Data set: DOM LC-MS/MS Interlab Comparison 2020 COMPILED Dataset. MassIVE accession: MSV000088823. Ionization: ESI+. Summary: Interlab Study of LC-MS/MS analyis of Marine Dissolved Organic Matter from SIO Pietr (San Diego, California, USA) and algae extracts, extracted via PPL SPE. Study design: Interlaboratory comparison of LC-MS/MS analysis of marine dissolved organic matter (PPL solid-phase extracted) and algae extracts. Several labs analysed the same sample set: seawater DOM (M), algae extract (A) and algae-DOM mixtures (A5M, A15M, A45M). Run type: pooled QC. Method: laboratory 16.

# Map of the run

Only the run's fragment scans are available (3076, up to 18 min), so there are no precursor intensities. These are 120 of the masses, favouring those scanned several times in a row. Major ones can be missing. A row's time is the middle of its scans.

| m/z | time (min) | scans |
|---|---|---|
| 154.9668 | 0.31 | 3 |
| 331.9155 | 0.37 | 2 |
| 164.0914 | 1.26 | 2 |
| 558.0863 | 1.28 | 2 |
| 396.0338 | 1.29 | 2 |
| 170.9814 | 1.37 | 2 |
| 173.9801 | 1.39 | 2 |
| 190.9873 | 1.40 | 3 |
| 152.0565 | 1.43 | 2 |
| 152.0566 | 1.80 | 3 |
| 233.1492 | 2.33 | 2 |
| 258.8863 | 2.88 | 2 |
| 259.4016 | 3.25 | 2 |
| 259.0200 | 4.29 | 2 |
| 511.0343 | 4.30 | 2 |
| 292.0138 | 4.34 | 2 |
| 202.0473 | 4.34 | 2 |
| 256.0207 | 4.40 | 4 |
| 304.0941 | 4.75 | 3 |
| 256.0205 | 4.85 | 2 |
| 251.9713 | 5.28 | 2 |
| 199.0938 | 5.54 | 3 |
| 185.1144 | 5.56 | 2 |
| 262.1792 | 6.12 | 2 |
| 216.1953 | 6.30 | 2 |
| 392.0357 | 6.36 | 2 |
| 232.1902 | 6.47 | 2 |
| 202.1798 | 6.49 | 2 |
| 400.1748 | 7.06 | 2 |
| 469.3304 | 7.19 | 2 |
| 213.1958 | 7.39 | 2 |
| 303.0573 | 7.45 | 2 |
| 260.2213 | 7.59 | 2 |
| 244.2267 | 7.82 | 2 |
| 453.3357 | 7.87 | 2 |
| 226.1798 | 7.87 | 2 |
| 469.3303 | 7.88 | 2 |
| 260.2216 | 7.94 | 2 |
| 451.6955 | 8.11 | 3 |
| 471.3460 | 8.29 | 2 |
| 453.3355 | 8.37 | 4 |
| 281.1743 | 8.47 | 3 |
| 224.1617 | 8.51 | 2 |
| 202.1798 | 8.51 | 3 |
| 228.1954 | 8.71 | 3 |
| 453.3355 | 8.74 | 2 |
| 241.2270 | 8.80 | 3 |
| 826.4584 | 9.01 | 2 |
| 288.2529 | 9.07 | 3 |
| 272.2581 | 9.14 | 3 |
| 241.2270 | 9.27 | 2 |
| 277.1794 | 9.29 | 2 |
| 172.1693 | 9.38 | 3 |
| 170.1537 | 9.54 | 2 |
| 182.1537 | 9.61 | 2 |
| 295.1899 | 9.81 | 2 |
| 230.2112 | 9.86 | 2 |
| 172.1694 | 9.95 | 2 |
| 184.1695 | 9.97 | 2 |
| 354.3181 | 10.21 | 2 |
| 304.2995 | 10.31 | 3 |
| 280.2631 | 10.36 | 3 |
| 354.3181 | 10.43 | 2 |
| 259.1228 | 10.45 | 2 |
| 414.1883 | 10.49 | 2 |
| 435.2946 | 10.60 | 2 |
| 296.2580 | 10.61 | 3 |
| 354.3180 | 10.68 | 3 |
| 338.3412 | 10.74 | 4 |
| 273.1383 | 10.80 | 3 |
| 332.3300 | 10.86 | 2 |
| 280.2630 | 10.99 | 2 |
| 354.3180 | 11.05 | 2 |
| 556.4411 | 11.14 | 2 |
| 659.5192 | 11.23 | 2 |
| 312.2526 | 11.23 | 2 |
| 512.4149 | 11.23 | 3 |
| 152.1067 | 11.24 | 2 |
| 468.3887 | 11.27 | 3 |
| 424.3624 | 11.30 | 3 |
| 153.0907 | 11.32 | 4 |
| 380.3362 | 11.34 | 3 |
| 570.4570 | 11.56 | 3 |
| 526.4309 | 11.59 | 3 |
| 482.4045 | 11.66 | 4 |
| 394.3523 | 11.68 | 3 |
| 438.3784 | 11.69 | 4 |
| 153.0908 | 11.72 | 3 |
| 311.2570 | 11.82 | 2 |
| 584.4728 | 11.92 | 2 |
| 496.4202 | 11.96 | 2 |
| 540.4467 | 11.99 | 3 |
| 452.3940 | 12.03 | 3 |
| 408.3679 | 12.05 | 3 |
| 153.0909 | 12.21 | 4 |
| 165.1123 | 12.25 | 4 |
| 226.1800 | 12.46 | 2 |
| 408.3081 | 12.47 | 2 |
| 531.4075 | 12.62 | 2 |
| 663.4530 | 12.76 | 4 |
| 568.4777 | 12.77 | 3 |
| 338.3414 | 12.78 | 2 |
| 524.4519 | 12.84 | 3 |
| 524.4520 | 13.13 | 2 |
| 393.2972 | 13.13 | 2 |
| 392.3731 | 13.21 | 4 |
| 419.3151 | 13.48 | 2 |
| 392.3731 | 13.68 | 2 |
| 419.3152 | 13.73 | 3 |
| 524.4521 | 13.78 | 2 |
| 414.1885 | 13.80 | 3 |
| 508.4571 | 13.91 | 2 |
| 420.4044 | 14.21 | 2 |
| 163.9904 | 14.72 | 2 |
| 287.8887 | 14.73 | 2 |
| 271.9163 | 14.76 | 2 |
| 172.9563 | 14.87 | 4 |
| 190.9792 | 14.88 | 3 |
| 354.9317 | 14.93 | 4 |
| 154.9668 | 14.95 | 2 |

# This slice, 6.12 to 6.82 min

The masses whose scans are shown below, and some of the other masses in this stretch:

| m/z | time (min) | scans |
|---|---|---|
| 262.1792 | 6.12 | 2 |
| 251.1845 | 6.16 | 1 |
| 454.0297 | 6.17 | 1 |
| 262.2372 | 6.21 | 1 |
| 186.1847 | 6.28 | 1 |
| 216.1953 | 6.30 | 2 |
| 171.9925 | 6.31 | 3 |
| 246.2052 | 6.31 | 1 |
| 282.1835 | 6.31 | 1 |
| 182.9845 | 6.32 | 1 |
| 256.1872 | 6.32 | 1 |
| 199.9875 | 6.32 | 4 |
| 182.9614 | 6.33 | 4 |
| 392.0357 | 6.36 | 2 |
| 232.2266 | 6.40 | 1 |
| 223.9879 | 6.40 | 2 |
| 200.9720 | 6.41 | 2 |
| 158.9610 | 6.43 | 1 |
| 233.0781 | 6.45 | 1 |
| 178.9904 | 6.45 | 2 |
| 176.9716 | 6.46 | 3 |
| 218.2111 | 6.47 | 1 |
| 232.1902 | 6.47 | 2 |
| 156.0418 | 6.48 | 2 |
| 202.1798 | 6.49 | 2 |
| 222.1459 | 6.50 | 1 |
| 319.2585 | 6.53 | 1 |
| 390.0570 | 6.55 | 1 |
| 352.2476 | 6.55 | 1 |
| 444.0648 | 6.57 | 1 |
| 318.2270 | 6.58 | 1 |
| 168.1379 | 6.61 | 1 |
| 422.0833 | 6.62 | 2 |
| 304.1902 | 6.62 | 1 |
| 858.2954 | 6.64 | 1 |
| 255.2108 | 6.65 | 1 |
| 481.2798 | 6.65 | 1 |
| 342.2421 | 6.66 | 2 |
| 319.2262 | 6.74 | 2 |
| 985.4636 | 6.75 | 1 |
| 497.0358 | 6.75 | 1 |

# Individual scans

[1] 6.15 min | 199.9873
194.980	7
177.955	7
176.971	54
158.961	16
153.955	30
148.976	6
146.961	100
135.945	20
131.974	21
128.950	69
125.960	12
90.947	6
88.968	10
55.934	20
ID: Likely inorganic or metal-containing ion. Confidence 0.80.

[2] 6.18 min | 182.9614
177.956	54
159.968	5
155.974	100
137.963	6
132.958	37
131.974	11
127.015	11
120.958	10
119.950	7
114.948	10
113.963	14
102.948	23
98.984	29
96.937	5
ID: Likely inorganic or metal-containing ion. Confidence 0.80.

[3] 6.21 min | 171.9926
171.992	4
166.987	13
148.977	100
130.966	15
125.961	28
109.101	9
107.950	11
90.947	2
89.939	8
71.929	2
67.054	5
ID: Likely inorganic or metal-containing ion. Confidence 0.80.

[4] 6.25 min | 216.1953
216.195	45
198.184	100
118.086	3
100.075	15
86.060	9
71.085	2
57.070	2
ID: Ion C12H26NO2+, likely [M+H]+ of C12H25NO2; structure open. Confidence 0.98.
Annotated peaks:
  m/z 86.060 C4H8NO+
  m/z 100.075 C5H10NO+
  m/z 198.184 C12H24NO+
  m/z 216.195 C12H26NO2+ (precursor)

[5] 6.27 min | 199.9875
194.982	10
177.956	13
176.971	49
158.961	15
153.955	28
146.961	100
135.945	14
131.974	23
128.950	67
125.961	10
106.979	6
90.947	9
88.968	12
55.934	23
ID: Likely inorganic or metal-containing ion. Confidence 0.80.

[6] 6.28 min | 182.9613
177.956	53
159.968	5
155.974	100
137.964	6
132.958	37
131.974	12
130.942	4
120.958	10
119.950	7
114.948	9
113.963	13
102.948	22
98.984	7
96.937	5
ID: Likely inorganic or metal-containing ion. Confidence 0.80.

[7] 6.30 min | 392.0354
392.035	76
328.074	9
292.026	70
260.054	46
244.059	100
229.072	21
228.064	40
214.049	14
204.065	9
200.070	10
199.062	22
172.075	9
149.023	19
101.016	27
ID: Ion C16H14N3O5S2+, likely [M+H]+ of C16H13N3O5S2; structure open. Confidence 0.95. Class: Benzene and substituted derivatives.
Annotated peaks:
  m/z 101.016 C3H5N2S+
  m/z 149.023 C8H5O3+
  m/z 172.075 C11H10NO+
  m/z 204.065 C11H10NO3+
  m/z 228.064 C13H10NO3+
  m/z 229.072 C13H11NO3+•
  m/z 244.059 C13H10NO4+
  m/z 260.054 C13H10NO5+
  m/z 292.026 C13H10NO5S+
  m/z 328.074 C16H14N3O3S+
  m/z 392.035 C16H14N3O5S2+ (precursor)

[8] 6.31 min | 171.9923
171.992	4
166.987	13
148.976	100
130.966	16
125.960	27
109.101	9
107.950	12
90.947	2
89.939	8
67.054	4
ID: Likely inorganic or metal-containing ion. Confidence 0.80.

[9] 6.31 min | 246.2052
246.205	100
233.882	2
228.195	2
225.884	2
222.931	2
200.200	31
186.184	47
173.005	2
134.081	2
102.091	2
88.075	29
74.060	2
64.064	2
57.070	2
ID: Ion C13H28NO3+, likely [M+H]+ of C13H27NO3; structure open. Confidence 0.89. Class: Carboxylic acids and derivatives.
Annotated peaks:
  m/z 57.070 C4H9+
  m/z 88.075 C4H10NO+
  m/z 134.081 C5H12NO3+
  m/z 186.184 C11H24NO+
  m/z 200.200 C12H26NO+
  m/z 246.205 C13H28NO3+ (precursor)

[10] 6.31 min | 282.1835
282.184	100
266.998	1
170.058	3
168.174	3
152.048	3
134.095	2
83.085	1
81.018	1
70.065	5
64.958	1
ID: Formula: undetermined. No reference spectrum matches.

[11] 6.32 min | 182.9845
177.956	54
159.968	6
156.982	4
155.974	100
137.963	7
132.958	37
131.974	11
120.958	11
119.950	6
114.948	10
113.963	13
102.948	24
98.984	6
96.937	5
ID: Likely inorganic or metal-containing ion. Confidence 0.80.

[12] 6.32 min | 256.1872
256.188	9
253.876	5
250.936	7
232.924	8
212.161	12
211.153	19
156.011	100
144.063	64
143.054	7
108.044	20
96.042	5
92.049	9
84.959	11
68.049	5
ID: Formula: undetermined. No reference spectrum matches.

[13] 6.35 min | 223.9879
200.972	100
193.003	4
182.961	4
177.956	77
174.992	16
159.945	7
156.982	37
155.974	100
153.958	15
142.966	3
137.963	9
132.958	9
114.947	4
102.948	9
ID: Likely inorganic or metal-containing ion. Confidence 0.80.

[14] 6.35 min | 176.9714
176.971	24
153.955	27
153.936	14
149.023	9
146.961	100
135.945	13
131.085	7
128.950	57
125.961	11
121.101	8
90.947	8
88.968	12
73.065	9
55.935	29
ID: Likely inorganic or metal-containing ion. Confidence 0.80.

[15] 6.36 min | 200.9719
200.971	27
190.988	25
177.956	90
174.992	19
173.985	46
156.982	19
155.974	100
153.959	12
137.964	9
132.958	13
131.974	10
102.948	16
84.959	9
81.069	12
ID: Likely inorganic or metal-containing ion. Confidence 0.80.

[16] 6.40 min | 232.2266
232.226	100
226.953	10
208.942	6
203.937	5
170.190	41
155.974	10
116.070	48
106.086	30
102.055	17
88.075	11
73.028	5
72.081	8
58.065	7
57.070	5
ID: Ion C13H30NO2+, likely [M+H]+ of C13H29NO2; structure open. Confidence 0.81.
Annotated peaks:
  m/z 57.070 C4H9+
  m/z 58.065 C3H8N+
  m/z 72.081 C4H10N+
  m/z 73.028 C3H5O2+
  m/z 88.075 C4H10NO+
  m/z 106.086 C4H12NO2+
  m/z 170.190 C11H24N+
  m/z 232.226 C13H30NO2+ (precursor)
Chance of each structure for C13H29NO2 [M+H]+:
  0.08 2-[2-(nonan-2-ylamino)ethoxy]ethanol, CCCCCCCC(C)NCCOCCO
  0.06 2-[2-(nonylamino)ethoxy]ethanol, CCCCCCCCCNCCOCCO
  0.86 other

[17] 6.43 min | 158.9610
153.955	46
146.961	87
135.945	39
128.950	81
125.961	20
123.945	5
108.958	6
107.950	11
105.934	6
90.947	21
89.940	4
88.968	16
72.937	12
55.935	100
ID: Likely inorganic or metal-containing ion. Confidence 0.80.

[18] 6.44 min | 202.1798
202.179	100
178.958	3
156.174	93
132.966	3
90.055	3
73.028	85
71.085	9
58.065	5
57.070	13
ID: Ion C11H24NO2+, likely [M+H]+ of C11H23NO2; structure open. Confidence 0.99. Class: Carboxylic acids and derivatives.
Annotated peaks:
  m/z 57.070 C4H9+
  m/z 58.065 C3H8N+
  m/z 71.085 C5H11+
  m/z 73.028 C3H5O2+
  m/z 156.174 C10H22N+
  m/z 202.179 C11H24NO2+ (precursor)
Chance of each structure for C11H23NO2 [M+H]+:
  0.23 2-(octylamino)ethyl formate, CCCCCCCCNCCOC=O
  0.77 other

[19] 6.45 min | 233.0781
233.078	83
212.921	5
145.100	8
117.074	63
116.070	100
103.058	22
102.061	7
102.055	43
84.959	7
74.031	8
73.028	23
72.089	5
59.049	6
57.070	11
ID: Ion formula probably C11H14NaO4+. A better scan would help confirm this.

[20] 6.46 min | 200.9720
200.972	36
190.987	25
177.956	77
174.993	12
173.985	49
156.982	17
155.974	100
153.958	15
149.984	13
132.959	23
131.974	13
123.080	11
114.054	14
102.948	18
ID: Likely inorganic or metal-containing ion. Confidence 0.80.

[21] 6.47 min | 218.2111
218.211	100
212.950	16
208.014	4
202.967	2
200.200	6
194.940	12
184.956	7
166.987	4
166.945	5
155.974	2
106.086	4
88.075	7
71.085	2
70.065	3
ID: Composition C12H28NO2+; not identified further.

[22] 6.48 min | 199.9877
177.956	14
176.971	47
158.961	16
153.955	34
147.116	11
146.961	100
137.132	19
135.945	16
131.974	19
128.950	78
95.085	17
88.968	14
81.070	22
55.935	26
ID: Likely inorganic or metal-containing ion. Confidence 0.80.

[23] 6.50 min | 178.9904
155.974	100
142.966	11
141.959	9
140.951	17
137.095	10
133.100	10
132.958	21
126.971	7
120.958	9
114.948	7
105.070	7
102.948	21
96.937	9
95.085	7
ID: Likely inorganic or metal-containing ion. Confidence 0.80.

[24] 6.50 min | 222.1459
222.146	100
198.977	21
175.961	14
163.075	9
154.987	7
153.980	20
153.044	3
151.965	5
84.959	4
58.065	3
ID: Ion formula probably C11H21NNaO2+. This ion alone may not settle the call.

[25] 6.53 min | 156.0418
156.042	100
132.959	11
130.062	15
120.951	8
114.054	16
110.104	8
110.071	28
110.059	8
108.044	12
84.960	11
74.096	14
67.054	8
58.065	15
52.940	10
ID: Losses from the precursor: H3PO4 to 58.065. Formula: undetermined. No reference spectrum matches.

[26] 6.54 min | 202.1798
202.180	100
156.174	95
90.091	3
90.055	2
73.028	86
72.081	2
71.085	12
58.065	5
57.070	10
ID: Level 3: related to the [M+H]+ ion of a known compound, CCCCCCCCNC(C)(C)C(=O)O, with -CH2 (-14.0157 Da). That gives C11H23NO2 ([M+H]+). Probably one CH2 fewer (demethylated form or lower homolog); the site is not known. The link is tentative.
Annotated peaks:
  m/z 57.070 C4H9+
  m/z 58.065 C3H8N+
  m/z 71.085 C5H11+
  m/z 73.028 C3H5O2+
  m/z 90.055 C3H8NO2+
  m/z 156.174 C10H22N+
  m/z 202.180 C11H24NO2+ (precursor)

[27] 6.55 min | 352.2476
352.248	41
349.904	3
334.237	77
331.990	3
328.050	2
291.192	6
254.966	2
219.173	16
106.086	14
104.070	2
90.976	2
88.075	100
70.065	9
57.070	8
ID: Ion C20H34NO4+, likely [M+H]+ of C20H33NO4; structure open. Confidence 0.95. Class: Benzene and substituted derivatives.
Annotated peaks:
  m/z 57.070 C4H9+
  m/z 70.065 C4H8N+
  m/z 88.075 C4H10NO+
  m/z 106.086 C4H12NO2+
  m/z 219.173 C15H23O+
  m/z 334.237 C20H32NO3+
  m/z 352.248 C20H34NO4+ (precursor)
Chance of each structure for C20H33NO4 [M+H]+:
  0.13 CC(C)(C)c1cc(CC(=O)N(CCO)CCO)cc(C(C)(C)C)c1O (in silico)
  0.87 other

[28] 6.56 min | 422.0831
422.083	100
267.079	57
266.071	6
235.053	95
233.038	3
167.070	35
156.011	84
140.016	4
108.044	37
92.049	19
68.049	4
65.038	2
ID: Ion C18H20N3O5S2+, likely [M+H]+ of C18H19N3O5S2; structure open. Confidence 0.77. Class: Benzene and substituted derivatives.
Annotated peaks:
  m/z 68.049 C4H6N+
  m/z 92.049 C6H6N+
  m/z 108.044 C6H6NO+
  m/z 140.016 C6H6NOS+
  m/z 156.011 C6H6NO2S+
  m/z 167.070 C9H11O3+
  m/z 235.053 C11H11N2O2S+
  m/z 267.079 C12H15N2O3S+
  m/z 422.083 C18H20N3O5S2+ (precursor)

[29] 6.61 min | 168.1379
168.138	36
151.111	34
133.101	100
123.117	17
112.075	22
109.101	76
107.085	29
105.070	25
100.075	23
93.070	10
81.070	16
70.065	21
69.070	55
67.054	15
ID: Composition C10H18NO+; not identified further. Confidence 0.99.
Annotated peaks:
  m/z 67.054 C5H7+
  m/z 69.070 C5H9+
  m/z 70.065 C4H8N+
  m/z 81.070 C6H9+
  m/z 93.070 C7H9+
  m/z 100.075 C5H10NO+
  m/z 105.070 C8H9+
  m/z 107.085 C8H11+
  m/z 109.101 C8H13+
  m/z 112.075 C6H10NO+
  m/z 123.117 C9H15+
  m/z 133.101 C10H13+
  m/z 151.111 C10H15O+
  m/z 168.138 C10H18NO+ (precursor)

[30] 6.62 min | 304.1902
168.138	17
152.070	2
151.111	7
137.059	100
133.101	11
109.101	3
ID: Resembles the [M+H-H2O]+ spectrum of 3-hydroxydecanoyl dopamine (CCCCCCCC(O)CC(=O)NCCc1ccc(O)c(O)c1, m/z 306.2064); the precursor differs by -H2. Ion formula C18H26NO3+. The link is tentative.
Annotated peaks:
  m/z 109.101 C8H13+
  m/z 133.101 C10H13+
  m/z 137.059 C8H9O2+
  m/z 151.111 C10H15O+
  m/z 152.070 C8H10NO2+
  m/z 168.138 C10H18NO+

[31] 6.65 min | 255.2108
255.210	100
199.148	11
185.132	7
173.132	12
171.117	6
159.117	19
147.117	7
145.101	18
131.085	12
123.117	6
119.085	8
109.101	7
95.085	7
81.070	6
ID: Composition C19H27+; not identified further. Confidence 1.00.
Annotated peaks:
  m/z 81.070 C6H9+
  m/z 95.085 C7H11+
  m/z 109.101 C8H13+
  m/z 119.085 C9H11+
  m/z 123.117 C9H15+
  m/z 131.085 C10H11+
  m/z 145.101 C11H13+
  m/z 147.117 C11H15+
  m/z 159.117 C12H15+
  m/z 171.117 C13H15+
  m/z 173.132 C13H17+
  m/z 185.132 C14H17+
  m/z 199.148 C15H19+
  m/z 255.210 C19H27+ (precursor)

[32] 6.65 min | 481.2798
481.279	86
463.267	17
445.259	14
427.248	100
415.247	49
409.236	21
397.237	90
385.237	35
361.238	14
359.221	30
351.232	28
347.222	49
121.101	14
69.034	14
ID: Ion formula probably C26H41O8+. Confidence 0.81.
Annotated peaks:
  m/z 69.034 C4H5O+
  m/z 121.101 C9H13+
  m/z 347.222 C21H31O4+
  m/z 351.232 C24H31O2+
  m/z 359.221 C22H31O4+
  m/z 385.237 C24H33O4+
  m/z 397.237 C25H33O4+
  m/z 409.236 C26H33O4+
  m/z 415.247 C25H35O5+
  m/z 427.248 C26H35O5+
  m/z 445.259 C26H37O6+
  m/z 463.267 C26H39O7+
  m/z 481.279 C26H41O8+ (precursor)

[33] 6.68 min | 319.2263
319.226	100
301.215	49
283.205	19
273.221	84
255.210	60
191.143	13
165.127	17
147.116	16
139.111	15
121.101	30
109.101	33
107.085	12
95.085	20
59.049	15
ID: Composition C20H31O3+; not identified further. Confidence 1.00. Class: Prenol lipids.
Annotated peaks:
  m/z 59.049 C3H7O+
  m/z 95.085 C7H11+
  m/z 107.085 C8H11+
  m/z 109.101 C8H13+
  m/z 121.101 C9H13+
  m/z 139.111 C9H15O+
  m/z 147.116 C11H15+
  m/z 165.127 C11H17O+
  m/z 191.143 C13H19O+
  m/z 255.210 C19H27+
  m/z 273.221 C19H29O+
  m/z 283.205 C20H27O+
  m/z 301.215 C20H29O2+
  m/z 319.226 C20H31O3+ (precursor)

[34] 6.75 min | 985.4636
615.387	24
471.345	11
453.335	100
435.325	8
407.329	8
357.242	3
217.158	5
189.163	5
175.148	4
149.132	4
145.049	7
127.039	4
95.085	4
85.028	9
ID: [M+H]+ of C48H72O21; a weak lead is CC1(C(=O)OC2OC(CO)C(O)C(O)C2O)CCC2(C)CCC3(C)C(=CC(=O)C4C5(C)CCC(OC6OC(C(=O)O)C(O)C(O)C6OC6OC(C(=O)O)C(O)C(O)C6O)C(C)(C)C5CCC43C)C2C1 or something close to it. Confidence 0.52.
Annotated peaks:
  m/z 85.028 C4H5O2+
  m/z 95.085 C7H11+
  m/z 127.039 C6H7O3+
  m/z 145.049 C6H9O4+
  m/z 189.163 C14H21+
  m/z 217.158 C15H21O+
  m/z 407.329 C29H43O+
  m/z 435.325 C30H43O2+
  m/z 453.335 C30H45O3+
  m/z 471.345 C30H47O4+
  m/z 615.387 C36H55O8+
Chance of each structure for C48H72O21 [M+H]+:
  0.32 CC1(C(=O)OC2OC(CO)C(O)C(O)C2O)CCC2(C)CCC3(C)C(=CC(=O)C4C5(C)CCC(OC6OC(C(=O)O)C(O)C(O)C6OC6OC(C(=O)O)C(O)C(O)C6O)C(C)(C)C5CCC43C)C2C1
  0.06 CC1(C(=O)O)CCC2(C)CCC3(C)C(=CC(=O)C4C5(C)CCC(OC6OC(C(=O)O)C(O)C(O)C6OC6OC(C(=O)O)C(O)C(O)C6OC6OC(CO)C(O)C(O)C6O)C(C)(C)C5CCC43C)C2C1
  0.62 other

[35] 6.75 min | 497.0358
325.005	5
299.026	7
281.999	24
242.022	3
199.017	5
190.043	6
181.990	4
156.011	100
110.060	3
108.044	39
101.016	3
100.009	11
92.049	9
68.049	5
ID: Ion C17H17N6O6S3+, likely [M+H]+ of C17H16N6O6S3; structure open. Confidence 0.99. Class: Benzene and substituted derivatives.
Annotated peaks:
  m/z 68.049 C4H6N+
  m/z 92.049 C6H6N+
  m/z 108.044 C6H6NO+
  m/z 156.011 C6H6NO2S+
  m/z 181.990 C7H4NO3S+
  m/z 190.043 C9H8N3S+
  m/z 299.026 C10H11N4O3S2+

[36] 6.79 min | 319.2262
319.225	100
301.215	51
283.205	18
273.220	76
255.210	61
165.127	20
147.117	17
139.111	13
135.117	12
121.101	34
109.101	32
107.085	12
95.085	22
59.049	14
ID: Ion C20H31O3+, likely [M+H]+ of C20H30O3; structure open. Confidence 0.94. Class: Prenol lipids.
Annotated peaks:
  m/z 59.049 C3H7O+
  m/z 95.085 C7H11+
  m/z 107.085 C8H11+
  m/z 109.101 C8H13+
  m/z 121.101 C9H13+
  m/z 135.117 C10H15+
  m/z 139.111 C9H15O+
  m/z 147.117 C11H15+
  m/z 165.127 C11H17O+
  m/z 255.210 C19H27+
  m/z 273.220 C19H29O+
  m/z 283.205 C20H27O+
  m/z 301.215 C20H29O2+
  m/z 319.225 C20H31O3+ (precursor)
Chance of each structure:
  0.23 Isosteviol, CC12CCC3C(CCC4C(C)(C(=O)O)CCCC34C)(CC1=O)C2 as [M+H]+
  0.12 Steviol, C=C1CC23CCC4C(C)(C(=O)O)CCCC4(C)C2CCC1(O)C3 as [M+H]+
  0.08 C=C1CCC2C(C)(C(=O)O)CCCC2(C)C1CCC(=CCO)CO as [M+H-H2O]+
  0.57 other

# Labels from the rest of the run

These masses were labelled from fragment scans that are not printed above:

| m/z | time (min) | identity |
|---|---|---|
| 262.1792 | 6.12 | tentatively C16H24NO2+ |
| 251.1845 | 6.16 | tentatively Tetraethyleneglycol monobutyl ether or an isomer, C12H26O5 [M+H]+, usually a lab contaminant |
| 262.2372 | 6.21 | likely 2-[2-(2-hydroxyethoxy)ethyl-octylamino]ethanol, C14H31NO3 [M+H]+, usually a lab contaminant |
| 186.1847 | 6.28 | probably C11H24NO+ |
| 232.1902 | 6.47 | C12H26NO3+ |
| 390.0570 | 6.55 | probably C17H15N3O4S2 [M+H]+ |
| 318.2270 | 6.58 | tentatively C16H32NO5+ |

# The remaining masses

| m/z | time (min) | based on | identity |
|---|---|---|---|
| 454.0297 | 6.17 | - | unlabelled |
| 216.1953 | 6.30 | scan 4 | probably C12H25NO2 [M+H]+ |
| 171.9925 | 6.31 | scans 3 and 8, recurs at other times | probably an inorganic or metal-containing ion (perhaps background, or a peak's tail) |
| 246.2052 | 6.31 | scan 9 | probably C13H27NO3 [M+H]+ |
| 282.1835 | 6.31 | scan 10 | unlabelled |
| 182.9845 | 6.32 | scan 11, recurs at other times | probably an inorganic or metal-containing ion (perhaps background, or a peak's tail) |
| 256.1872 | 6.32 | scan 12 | unlabelled |
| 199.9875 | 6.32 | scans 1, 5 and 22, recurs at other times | probably an inorganic or metal-containing ion (perhaps background, or a peak's tail) |
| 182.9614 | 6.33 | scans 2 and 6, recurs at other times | probably an inorganic or metal-containing ion (perhaps background, or a peak's tail) |
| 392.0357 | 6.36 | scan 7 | probably C16H13N3O5S2 [M+H]+ |
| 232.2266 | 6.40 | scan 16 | probably C13H29NO2 [M+H]+ |
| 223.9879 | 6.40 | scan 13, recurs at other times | probably an inorganic or metal-containing ion (perhaps background, or a peak's tail) |
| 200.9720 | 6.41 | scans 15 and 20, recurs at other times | probably an inorganic or metal-containing ion (perhaps background, or a peak's tail) |
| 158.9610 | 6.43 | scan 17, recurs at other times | probably an inorganic or metal-containing ion (perhaps background, or a peak's tail) |
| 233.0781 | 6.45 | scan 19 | tentatively C11H14NaO4+ |
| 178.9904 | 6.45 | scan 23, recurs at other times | probably an inorganic or metal-containing ion (perhaps background, or a peak's tail) |
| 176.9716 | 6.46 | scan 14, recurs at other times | probably an inorganic or metal-containing ion (perhaps background, or a peak's tail) |
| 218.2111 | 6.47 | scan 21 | probably C12H28NO2+ |
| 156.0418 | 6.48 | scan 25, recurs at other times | unlabelled (perhaps background, or a peak's tail) |
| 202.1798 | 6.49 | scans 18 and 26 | probably C11H23NO2 [M+H]+ |
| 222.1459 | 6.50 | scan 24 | tentatively C11H21NNaO2+ |
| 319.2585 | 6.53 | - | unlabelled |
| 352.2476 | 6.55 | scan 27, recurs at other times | probably C20H33NO4 [M+H]+ (perhaps background, or a peak's tail) |
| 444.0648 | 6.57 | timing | probably [M+Na]+ of the molecule that gives 422.0833 (C18H19N3O5S2) |
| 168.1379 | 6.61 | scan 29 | C10H18NO+ |
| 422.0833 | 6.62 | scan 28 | probably C18H19N3O5S2 [M+H]+ |
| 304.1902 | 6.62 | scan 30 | C18H26NO3+ |
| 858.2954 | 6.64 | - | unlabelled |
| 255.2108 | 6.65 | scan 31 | C19H27+ |
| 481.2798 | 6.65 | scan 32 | tentatively C26H41O8+ |
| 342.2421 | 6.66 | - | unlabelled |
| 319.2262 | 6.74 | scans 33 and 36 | probably C20H30O3 [M+H]+ |
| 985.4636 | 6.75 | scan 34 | tentatively CC1(C(=O)OC2OC(CO)C(O)C(O)C2O)CCC2(C)CCC3(C)C(=CC(=O)C4C5(C)CCC(OC6OC(C(=O)O)C(O)C(O)C6OC6OC(C(=O)O)C(O)C(O)C6O)C(C)(C)C5CCC43C)C2C1 or an isomer, C48H72O21 [M+H]+ |
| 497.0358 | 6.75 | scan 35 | probably C17H16N6O6S3 [M+H]+ |

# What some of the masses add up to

- At 6.62 min, 2 masses probably come from one molecule, C18H19N3O5S2: 422.0833 [M+H]+ and 444.0648 [M+Na]+.